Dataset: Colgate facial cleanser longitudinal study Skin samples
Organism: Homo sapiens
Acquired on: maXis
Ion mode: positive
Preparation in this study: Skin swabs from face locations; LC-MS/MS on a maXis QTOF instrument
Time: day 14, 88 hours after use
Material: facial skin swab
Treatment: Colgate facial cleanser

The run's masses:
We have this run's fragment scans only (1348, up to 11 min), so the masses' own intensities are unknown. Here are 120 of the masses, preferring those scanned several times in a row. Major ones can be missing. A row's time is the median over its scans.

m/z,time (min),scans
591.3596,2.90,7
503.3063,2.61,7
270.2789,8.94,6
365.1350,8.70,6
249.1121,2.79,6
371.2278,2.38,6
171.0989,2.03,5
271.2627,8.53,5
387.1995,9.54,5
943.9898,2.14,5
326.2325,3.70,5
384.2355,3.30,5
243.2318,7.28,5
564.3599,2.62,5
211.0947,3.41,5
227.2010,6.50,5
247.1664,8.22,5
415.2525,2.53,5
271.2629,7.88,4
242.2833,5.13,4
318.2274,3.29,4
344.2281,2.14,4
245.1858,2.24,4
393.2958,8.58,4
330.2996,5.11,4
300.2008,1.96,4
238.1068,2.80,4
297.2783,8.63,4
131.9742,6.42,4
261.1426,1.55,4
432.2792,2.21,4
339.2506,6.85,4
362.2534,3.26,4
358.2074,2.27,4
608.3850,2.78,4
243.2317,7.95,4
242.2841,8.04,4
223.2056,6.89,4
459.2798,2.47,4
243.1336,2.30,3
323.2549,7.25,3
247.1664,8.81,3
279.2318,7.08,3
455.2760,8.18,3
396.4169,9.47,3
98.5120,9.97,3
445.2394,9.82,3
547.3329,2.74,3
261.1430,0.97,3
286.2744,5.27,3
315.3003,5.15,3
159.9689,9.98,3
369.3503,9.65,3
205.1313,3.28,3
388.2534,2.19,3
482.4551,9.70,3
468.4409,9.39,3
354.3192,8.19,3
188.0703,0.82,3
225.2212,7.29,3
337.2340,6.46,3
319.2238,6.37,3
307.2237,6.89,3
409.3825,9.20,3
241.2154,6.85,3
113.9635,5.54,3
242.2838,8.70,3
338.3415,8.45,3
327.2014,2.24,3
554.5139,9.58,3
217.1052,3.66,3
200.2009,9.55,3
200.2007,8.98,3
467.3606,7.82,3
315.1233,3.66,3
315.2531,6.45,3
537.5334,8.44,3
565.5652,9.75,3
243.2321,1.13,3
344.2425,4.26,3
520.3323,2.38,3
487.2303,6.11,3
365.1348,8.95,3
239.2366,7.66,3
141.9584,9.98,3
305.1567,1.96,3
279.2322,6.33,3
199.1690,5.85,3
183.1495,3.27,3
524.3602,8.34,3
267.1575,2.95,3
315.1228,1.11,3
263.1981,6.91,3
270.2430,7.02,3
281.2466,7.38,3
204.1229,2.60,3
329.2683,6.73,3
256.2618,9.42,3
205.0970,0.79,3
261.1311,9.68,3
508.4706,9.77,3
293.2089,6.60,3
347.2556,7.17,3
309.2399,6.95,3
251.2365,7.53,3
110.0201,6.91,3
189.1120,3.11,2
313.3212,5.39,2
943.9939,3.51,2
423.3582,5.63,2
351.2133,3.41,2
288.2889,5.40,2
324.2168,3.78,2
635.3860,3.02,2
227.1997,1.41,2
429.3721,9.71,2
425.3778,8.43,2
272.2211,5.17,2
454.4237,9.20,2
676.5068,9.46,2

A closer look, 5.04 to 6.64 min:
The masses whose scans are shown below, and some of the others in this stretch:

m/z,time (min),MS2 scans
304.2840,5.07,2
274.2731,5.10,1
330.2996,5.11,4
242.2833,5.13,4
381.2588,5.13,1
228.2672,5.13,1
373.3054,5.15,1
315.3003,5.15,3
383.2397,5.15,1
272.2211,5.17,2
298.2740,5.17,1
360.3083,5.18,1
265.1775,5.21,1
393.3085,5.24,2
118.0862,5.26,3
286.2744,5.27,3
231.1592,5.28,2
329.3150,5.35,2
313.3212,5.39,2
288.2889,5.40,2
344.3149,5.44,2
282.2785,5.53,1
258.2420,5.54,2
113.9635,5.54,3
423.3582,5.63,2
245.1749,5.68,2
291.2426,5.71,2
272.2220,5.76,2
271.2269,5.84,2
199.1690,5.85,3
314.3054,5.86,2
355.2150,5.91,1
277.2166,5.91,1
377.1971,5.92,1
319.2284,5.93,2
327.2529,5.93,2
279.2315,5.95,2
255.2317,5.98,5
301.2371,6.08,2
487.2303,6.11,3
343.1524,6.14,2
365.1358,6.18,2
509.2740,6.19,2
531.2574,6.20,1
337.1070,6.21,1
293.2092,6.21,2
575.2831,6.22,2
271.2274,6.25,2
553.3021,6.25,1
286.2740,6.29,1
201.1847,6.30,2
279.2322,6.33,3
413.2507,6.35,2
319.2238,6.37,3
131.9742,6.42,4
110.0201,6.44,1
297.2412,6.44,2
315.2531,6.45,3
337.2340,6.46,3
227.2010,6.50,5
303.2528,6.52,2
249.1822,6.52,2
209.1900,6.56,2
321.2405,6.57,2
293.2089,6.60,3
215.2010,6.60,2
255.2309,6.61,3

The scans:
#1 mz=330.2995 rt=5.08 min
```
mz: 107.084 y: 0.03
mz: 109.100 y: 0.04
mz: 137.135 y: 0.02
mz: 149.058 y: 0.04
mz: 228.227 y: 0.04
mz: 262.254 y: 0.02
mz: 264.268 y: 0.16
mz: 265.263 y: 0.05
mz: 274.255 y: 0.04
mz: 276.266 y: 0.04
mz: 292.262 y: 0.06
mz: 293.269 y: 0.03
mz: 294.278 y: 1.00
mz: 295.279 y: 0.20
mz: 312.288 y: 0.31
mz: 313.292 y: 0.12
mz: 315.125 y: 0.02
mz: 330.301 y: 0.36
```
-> Ion C19H40NO3+, likely [M+H]+ of C19H39NO3; structure open. (p = 0.94).
Peak assignments: m/z 264.268 C18H34N+; m/z 276.266 C19H34N+ (loss of 3 H2O); m/z 294.278 C19H36NO+ (loss of 2 H2O); m/z 312.288 C19H38NO2+ (loss of H2O); m/z 330.301 C19H40NO3+ precursor

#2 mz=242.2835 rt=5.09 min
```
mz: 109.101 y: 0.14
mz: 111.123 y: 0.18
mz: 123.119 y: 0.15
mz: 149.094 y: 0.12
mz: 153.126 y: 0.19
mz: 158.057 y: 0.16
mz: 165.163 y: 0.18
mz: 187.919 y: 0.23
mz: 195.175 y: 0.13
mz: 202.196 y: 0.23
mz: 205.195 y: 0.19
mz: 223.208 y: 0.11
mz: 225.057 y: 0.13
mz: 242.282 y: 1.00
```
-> Best ion formula, uncertain: C16H36N+. Much of the strong signal is not assigned to this ion.

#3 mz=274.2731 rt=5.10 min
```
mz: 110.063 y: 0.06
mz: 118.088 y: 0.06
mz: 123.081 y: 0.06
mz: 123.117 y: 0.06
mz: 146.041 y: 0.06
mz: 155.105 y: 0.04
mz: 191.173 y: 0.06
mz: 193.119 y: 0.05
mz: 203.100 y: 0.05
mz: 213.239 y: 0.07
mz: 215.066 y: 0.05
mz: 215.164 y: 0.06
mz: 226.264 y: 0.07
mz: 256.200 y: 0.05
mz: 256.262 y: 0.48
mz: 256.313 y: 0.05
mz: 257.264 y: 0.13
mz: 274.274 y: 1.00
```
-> Best ion formula, uncertain: C16H36NO2+.

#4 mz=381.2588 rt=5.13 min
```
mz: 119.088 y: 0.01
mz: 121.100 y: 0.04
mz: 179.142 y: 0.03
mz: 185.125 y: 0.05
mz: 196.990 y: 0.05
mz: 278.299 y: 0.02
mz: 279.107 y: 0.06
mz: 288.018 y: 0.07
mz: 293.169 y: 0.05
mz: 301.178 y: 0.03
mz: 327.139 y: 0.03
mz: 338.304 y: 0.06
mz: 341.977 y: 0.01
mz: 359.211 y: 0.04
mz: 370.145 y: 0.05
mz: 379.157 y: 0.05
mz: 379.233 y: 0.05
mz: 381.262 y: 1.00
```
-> Best ion formula, uncertain: C20H38NaO5+. Another ion of the same compound would help confirm this.

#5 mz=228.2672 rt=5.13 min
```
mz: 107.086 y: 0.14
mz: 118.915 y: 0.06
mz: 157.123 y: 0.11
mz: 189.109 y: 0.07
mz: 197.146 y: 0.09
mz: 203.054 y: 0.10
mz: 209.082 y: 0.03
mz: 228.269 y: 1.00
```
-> Best ion formula, uncertain: C15H34N+. A better scan would help confirm this.

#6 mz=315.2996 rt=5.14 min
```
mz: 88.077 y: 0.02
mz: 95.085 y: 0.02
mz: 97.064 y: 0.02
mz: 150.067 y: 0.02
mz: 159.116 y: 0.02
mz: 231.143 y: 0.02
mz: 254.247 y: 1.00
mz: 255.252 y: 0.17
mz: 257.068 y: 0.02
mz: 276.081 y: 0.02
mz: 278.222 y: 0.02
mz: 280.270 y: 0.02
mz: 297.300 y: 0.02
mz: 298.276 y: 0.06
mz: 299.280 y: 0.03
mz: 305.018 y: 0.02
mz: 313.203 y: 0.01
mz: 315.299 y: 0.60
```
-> Ion C18H39N2O2+, likely [M+H]+ of C18H38N2O2; structure open. (p = 0.97).
Peak assignments: m/z 254.247 C16H32NO+ (loss of C2H7NO); m/z 315.299 C18H39N2O2+ precursor

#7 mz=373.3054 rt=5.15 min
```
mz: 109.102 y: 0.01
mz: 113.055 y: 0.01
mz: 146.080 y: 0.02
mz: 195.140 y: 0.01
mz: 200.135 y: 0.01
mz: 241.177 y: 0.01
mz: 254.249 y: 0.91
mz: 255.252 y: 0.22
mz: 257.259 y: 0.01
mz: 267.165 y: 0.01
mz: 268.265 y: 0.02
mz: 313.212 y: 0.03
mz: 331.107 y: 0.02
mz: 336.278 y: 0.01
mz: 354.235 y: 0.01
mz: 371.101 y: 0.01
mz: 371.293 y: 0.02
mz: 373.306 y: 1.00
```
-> Tentatively CCCCCCCCCCCCCC(=O)NCCN(CCO)CC(=O)O or a related isomer (C20H40N2O4, [M+H]+). A better scan would help confirm this. (p = 0.56).
Peak assignments: m/z 254.249 C16H32NO+; m/z 373.306 C20H41N2O4+ precursor

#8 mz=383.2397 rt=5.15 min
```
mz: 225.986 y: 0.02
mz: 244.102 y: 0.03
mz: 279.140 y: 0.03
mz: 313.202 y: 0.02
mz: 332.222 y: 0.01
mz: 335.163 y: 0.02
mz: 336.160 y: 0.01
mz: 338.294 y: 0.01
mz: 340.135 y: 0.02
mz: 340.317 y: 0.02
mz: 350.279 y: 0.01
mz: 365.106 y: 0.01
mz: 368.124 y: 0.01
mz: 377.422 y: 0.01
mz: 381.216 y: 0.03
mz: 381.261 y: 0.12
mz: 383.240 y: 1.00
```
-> Best ion formula, uncertain: C19H36NaO6+. Another ion of the same compound would help confirm this.

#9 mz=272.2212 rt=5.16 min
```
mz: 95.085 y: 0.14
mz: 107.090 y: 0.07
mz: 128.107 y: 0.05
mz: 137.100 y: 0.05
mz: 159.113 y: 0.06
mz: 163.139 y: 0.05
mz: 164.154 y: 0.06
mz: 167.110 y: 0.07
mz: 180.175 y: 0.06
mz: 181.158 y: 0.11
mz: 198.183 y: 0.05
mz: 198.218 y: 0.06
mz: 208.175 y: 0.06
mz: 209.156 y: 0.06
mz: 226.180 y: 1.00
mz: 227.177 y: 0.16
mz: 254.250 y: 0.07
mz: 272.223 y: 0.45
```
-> Ion C15H30NO3+, likely [M+H]+ of C15H29NO3; structure open. (p = 0.93).
Peak assignments: m/z 95.085 C7H11+; m/z 128.107 C7H14NO+; m/z 180.175 C12H22N+ (loss of C3H8O3); m/z 181.158 C12H21O+ (loss of C3H9NO2); m/z 226.180 C13H24NO2+ (loss of C2H6O); m/z 272.223 C15H30NO3+ precursor

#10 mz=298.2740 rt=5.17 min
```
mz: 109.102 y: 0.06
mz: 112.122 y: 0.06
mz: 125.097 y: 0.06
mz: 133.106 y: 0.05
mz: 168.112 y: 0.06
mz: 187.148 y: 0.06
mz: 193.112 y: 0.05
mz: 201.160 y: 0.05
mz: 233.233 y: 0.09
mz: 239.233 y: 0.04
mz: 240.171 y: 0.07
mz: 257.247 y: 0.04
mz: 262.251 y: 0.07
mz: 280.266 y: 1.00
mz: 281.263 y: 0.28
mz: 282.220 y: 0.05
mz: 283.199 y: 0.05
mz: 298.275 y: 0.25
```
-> Elutes with scan 6, and together they fit one molecule, C18H38N2O2, as [M+H]+ there and [M+H-NH3]+ here. The ion is then C18H36NO2+.

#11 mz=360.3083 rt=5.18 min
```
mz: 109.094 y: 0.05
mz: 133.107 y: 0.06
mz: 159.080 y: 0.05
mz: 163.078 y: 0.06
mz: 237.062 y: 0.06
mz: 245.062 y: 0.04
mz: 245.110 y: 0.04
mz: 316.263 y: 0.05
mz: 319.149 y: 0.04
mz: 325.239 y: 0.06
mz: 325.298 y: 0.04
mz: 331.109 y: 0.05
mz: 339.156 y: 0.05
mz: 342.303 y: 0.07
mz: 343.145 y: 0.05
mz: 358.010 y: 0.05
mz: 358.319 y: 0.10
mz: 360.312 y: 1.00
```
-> Best ion formula, uncertain: C20H42NO4+. A better scan would help confirm this.

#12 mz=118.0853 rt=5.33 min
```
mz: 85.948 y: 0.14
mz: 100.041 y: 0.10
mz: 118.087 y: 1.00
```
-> Best ion formula, uncertain: C5H12NO2+.

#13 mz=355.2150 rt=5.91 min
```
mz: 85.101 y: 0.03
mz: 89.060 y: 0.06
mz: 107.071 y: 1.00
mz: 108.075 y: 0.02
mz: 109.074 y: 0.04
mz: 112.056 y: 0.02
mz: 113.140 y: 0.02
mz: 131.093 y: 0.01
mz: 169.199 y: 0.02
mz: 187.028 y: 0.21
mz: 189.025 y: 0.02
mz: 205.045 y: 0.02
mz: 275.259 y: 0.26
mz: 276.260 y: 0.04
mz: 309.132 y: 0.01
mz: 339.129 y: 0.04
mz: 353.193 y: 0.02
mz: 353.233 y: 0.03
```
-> [M+H]+ of C16H34O6S; probably 2-(2-dodecoxyethoxy)ethyl hydrogen sulfate, CCCCCCCCCCCCOCCOCCOS(=O)(=O)O or a near isomer. (p = 0.75). Class: Organic sulfuric acids and derivatives.
Peak assignments: m/z 89.060 C4H9O2+; m/z 107.071 C4H11O3+; m/z 187.028 C4H11O6S+; m/z 275.259 C16H35O3+ (loss of SO3)

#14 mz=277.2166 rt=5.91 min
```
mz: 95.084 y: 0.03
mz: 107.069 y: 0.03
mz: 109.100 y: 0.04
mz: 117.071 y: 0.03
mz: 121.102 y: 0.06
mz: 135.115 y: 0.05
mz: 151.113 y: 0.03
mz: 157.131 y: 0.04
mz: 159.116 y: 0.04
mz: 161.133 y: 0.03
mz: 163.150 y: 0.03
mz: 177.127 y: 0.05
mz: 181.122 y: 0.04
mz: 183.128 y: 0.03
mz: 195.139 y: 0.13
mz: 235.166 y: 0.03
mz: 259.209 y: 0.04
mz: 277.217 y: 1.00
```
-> Composition C18H29O2+; not identified further. (p = 0.99).
Peak assignments: m/z 95.084 C7H11+; m/z 109.100 C8H13+; m/z 117.071 C9H9+; m/z 121.102 C9H13+; m/z 159.116 C12H15+; m/z 161.133 C12H17+; m/z 177.127 C12H17O+; m/z 181.122 C11H17O2+ (loss of C7H12); m/z 195.139 C12H19O2+ (loss of C6H10); m/z 277.217 C18H29O2+ precursor

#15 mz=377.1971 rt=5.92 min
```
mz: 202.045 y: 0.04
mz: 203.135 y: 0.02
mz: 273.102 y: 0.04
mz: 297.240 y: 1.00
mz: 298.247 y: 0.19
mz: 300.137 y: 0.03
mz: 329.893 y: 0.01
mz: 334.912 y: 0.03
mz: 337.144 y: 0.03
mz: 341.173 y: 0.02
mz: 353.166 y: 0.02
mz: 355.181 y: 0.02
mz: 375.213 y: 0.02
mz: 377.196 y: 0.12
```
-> Comes out with scan 13, and together they fit one molecule, C16H34O6S, as [M+H]+ there and [M+Na]+ here. The ion is then C16H34NaO6S+.
Peak assignments: m/z 297.240 C16H34NaO3+ (loss of SO3); m/z 377.196 C16H34NaO6S+ precursor
Ranked candidates for C16H34O6S [M+Na]+: 0.46 2-(2-dodecoxyethoxy)ethyl hydrogen sulfate, CCCCCCCCCCCCOCCOCCOS(=O)(=O)O; 0.54 something else

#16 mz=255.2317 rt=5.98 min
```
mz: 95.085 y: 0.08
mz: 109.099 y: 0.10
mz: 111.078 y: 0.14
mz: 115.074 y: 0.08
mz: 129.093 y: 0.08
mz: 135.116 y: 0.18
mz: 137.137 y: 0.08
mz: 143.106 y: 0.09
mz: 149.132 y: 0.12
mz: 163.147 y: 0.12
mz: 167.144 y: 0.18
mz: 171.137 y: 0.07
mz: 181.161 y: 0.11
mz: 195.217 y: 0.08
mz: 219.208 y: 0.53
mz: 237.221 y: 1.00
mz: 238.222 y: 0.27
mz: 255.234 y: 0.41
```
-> Composition C16H31O2+; not identified further. (p = 1.00).
Peak assignments: m/z 95.085 C7H11+; m/z 115.074 C6H11O2+; m/z 135.116 C10H15+; m/z 143.106 C8H15O2+; m/z 167.144 C11H19O+ (loss of C5H12O); m/z 171.137 C10H19O2+ (loss of C6H12); m/z 237.221 C16H29O+ (loss of H2O); m/z 255.234 C16H31O2+ precursor
Ranked candidates for C16H30O2 [M+H]+: 0.10 5-hexadecanolide, CCCCCCCCCCCC1CCCC(=O)O1; 0.04 5-Dodecyldihydro-2(3H)-furanone, CCCCCCCCCCCCC1CCC(=O)O1; 0.86 something else

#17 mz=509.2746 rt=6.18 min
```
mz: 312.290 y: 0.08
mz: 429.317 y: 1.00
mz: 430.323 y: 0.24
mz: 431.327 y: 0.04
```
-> Tentatively C12-alkyl-5-ethoxy-sulfate, CCCCCCCCCCCCOCCOCCOCCOCCOCCOS(=O)(=O)O or a related isomer (C22H46O9S, [M+Na]+). (p = 0.67). Class: Organic sulfuric acids and derivatives.
Peak assignments: m/z 429.317 C22H46NaO6+ (loss of SO3)

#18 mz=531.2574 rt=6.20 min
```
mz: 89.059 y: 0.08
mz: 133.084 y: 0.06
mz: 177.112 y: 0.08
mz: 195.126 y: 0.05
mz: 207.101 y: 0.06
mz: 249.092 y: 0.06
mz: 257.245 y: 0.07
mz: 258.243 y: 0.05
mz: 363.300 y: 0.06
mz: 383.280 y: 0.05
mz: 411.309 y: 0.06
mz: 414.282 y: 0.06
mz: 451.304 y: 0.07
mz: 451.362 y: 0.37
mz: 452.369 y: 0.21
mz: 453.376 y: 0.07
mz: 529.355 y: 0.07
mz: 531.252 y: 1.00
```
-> Appears at about the same time as scan 17, and the two masses fit one molecule, C22H46O9S, as [M+Na]+ there and [M+2Na-H]+ here. Without that clue: Mass differences fit SO3 to 451.304. Fragments with one fitting formula: 89.059 C4H9O2+.

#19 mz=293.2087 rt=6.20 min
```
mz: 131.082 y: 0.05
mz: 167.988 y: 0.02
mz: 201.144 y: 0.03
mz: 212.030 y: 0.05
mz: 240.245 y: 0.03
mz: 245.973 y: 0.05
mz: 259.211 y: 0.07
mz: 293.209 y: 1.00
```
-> Composition C16H30NaO3+; not identified further. Another ion of the same compound would help confirm this.

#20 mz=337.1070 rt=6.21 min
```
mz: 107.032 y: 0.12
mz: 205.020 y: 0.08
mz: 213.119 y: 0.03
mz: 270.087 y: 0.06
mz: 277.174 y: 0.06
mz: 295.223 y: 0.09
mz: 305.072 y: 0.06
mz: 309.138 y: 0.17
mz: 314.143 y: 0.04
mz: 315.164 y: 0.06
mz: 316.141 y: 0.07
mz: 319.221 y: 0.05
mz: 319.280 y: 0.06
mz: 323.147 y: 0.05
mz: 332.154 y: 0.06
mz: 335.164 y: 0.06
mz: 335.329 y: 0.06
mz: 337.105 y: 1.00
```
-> Best ion formula, uncertain: C18H18NaO5+. Another ion of the same compound would help confirm this.

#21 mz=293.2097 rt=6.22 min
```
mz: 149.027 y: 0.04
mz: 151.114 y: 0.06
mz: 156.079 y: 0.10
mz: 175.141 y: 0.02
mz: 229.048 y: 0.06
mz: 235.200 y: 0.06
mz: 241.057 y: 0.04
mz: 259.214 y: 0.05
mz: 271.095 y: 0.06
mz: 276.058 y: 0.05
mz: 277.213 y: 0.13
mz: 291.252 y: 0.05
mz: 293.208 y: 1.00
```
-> Composition C16H30NaO3+; not identified further. Another ion of the same compound would help confirm this.

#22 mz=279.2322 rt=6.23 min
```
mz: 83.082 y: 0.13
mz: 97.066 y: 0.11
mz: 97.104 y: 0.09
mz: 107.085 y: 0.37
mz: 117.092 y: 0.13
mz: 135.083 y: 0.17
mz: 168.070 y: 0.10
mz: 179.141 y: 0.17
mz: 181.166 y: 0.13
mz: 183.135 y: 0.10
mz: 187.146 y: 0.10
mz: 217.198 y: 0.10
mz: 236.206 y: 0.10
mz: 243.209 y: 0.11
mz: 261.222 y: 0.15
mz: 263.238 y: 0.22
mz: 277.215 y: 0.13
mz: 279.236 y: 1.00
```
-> Mass differences fit H2O to 261.222. Fragments with one fitting formula: 107.085 C8H11+.

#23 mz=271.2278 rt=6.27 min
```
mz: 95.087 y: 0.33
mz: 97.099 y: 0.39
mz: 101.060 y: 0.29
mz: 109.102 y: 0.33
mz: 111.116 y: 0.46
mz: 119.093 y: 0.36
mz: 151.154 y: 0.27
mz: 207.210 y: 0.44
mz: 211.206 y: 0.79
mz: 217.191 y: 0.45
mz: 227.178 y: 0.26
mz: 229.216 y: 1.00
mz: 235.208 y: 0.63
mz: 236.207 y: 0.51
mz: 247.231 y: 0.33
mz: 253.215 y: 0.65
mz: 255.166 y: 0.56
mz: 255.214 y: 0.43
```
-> Best ion formula, uncertain: C16H31O3+.

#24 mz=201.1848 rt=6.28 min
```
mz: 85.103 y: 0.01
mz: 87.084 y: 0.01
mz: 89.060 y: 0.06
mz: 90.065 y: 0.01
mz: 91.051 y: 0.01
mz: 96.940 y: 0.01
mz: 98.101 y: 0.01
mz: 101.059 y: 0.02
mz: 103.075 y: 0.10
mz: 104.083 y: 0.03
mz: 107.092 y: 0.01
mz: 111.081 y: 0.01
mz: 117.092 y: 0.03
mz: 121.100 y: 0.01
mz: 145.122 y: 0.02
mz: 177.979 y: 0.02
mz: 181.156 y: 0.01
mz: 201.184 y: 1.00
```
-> Ion C12H25O2+, likely [M+H]+ of C12H24O2; structure open. (p = 0.92). Class: Fatty Acyls. A better scan would help confirm this.
Peak assignments: m/z 101.059 C5H9O2+; m/z 103.075 C5H11O2+ (loss of C7H14); m/z 117.092 C6H13O2+ (loss of C6H12); m/z 145.122 C8H17O2+ (loss of C4H8); m/z 201.184 C12H25O2+ precursor

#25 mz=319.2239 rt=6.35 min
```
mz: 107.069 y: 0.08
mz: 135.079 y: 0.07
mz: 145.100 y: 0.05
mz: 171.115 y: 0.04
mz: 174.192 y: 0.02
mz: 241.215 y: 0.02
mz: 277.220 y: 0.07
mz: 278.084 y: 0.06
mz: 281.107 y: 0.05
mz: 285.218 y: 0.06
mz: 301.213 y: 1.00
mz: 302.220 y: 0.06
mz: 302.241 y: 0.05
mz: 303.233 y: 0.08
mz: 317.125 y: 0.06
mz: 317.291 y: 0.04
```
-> Best ion formula, uncertain: C18H32NaO3+. A better scan would help confirm this. (p = 0.85).
Peak assignments: m/z 107.069 C4H11O3+; m/z 145.100 C11H13+; m/z 301.213 C18H30NaO2+ (loss of H2O)

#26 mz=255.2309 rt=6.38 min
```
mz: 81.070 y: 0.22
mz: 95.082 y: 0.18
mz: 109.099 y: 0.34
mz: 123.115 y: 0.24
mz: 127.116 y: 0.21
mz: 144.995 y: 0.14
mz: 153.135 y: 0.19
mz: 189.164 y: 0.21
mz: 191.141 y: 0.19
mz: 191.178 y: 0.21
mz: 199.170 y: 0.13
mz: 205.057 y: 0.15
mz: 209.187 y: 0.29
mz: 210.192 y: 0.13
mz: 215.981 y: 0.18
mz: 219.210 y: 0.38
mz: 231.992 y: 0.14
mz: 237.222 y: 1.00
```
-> Ion C16H31O2+, likely [M+H]+ of C16H30O2; structure open. (p = 0.89).
Peak assignments: m/z 81.070 C6H9+; m/z 123.115 C9H15+; m/z 189.164 C14H21+; m/z 191.178 C14H23+; m/z 199.170 C12H23O2+ (loss of C4H8); m/z 219.210 C16H27+ (loss of 2 H2O); m/z 237.222 C16H29O+ (loss of H2O)

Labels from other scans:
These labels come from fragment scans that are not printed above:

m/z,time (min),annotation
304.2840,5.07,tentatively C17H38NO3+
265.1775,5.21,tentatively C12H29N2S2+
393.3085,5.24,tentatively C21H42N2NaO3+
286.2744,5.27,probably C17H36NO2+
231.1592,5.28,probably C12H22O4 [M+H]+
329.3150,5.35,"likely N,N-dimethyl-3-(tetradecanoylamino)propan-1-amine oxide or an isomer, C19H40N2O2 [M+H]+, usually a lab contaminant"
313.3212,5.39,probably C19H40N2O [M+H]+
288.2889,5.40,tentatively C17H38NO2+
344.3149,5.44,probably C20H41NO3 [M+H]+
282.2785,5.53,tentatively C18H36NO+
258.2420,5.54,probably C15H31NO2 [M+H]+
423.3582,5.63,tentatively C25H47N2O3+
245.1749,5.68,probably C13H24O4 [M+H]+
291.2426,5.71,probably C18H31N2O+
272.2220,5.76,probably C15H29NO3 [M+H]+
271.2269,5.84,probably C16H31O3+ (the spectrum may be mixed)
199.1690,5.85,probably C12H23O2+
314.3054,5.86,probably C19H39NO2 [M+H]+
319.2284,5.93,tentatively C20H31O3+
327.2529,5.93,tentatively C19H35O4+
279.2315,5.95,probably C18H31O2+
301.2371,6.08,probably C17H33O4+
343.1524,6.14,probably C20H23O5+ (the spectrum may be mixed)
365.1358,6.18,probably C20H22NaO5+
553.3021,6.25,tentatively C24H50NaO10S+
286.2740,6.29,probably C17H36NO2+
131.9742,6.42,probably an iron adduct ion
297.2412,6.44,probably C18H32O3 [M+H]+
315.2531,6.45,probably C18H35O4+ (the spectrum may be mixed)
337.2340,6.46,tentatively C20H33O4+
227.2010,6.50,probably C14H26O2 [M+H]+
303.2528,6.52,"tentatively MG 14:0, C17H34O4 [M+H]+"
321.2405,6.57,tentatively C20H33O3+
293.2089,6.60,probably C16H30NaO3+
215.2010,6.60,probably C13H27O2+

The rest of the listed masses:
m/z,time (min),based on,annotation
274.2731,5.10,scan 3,tentatively C16H36NO2+
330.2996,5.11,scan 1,probably C19H39NO3 [M+H]+
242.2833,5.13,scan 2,tentatively C16H36N+ (the spectrum may be mixed)
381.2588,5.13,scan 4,tentatively C20H38NaO5+
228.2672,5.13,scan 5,tentatively C15H34N+
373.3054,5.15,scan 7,"tentatively CCCCCCCCCCCCCC(=O)NCCN(CCO)CC(=O)O or an isomer, C20H40N2O4 [M+H]+, usually a lab contaminant"
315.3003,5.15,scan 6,probably C18H38N2O2 [M+H]+
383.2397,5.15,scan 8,tentatively C19H36NaO6+
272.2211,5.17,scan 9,probably C15H29NO3 [M+H]+
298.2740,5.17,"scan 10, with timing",probably [M+H-NH3]+ of the molecule that gives 315.3003 (C18H38N2O2)
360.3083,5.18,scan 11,tentatively C20H42NO4+
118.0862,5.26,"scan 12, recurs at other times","tentatively C5H12NO2+ (perhaps background, or a peak's tail)"
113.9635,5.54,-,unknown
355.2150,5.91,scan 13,"likely 2-(2-dodecoxyethoxy)ethyl hydrogen sulfate or an isomer, C16H34O6S [M+H]+, usually a lab contaminant"
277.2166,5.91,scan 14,C18H29O2+
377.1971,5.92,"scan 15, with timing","probably [M+Na]+ of the molecule that gives 355.2150 (likely 2-(2-dodecoxyethoxy)ethyl hydrogen sulfate or an isomer), usually a lab contaminant"
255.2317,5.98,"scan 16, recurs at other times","C16H31O2+ (perhaps background, or a peak's tail)"
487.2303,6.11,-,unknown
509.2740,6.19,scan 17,"tentatively C12-alkyl-5-ethoxy-sulfate or an isomer, C22H46O9S [M+Na]+, usually a lab contaminant"
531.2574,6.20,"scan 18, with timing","probably [M+2Na-H]+ of the molecule that gives 509.2740 (tentatively C12-alkyl-5-ethoxy-sulfate or an isomer), usually a lab contaminant"
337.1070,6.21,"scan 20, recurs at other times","tentatively C18H18NaO5+ (perhaps background, or a peak's tail)"
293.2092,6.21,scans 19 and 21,probably C16H30NaO3+
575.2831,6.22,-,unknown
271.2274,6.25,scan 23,tentatively C16H31O3+
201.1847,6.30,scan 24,probably C12H24O2 [M+H]+
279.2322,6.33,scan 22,unknown
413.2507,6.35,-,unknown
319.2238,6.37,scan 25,tentatively C18H32NaO3+
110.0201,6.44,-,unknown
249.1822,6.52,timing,probably [M+Na]+ of the molecule that gives 227.2010 (C14H26O2)
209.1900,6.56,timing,probably [M+H-H2O]+ of the molecule that gives 227.2010 (C14H26O2)
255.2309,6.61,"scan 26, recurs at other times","probably C16H30O2 [M+H]+ (perhaps background, or a peak's tail)"

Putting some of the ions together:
- At 5.15 min, 2 masses probably come from one molecule, C18H38N2O2: 315.3003 [M+H]+ and 298.2740 [M+H-NH3]+.
- At 5.91 min, 2 masses probably come from one molecule, likely 2-(2-dodecoxyethoxy)ethyl hydrogen sulfate or an isomer (C16H34O6S), usually a lab contaminant: 355.2150 [M+H]+ and 377.1971 [M+Na]+.
- At 6.19 min, 2 masses probably come from one molecule, tentatively C12-alkyl-5-ethoxy-sulfate or an isomer (C22H46O9S), usually a lab contaminant: 509.2740 [M+Na]+ and 531.2574 [M+2Na-H]+.
- At 6.50 min, 3 masses probably come from one molecule, C14H26O2: 227.2010 [M+H]+, 249.1822 [M+Na]+ and 209.1900 [M+H-H2O]+.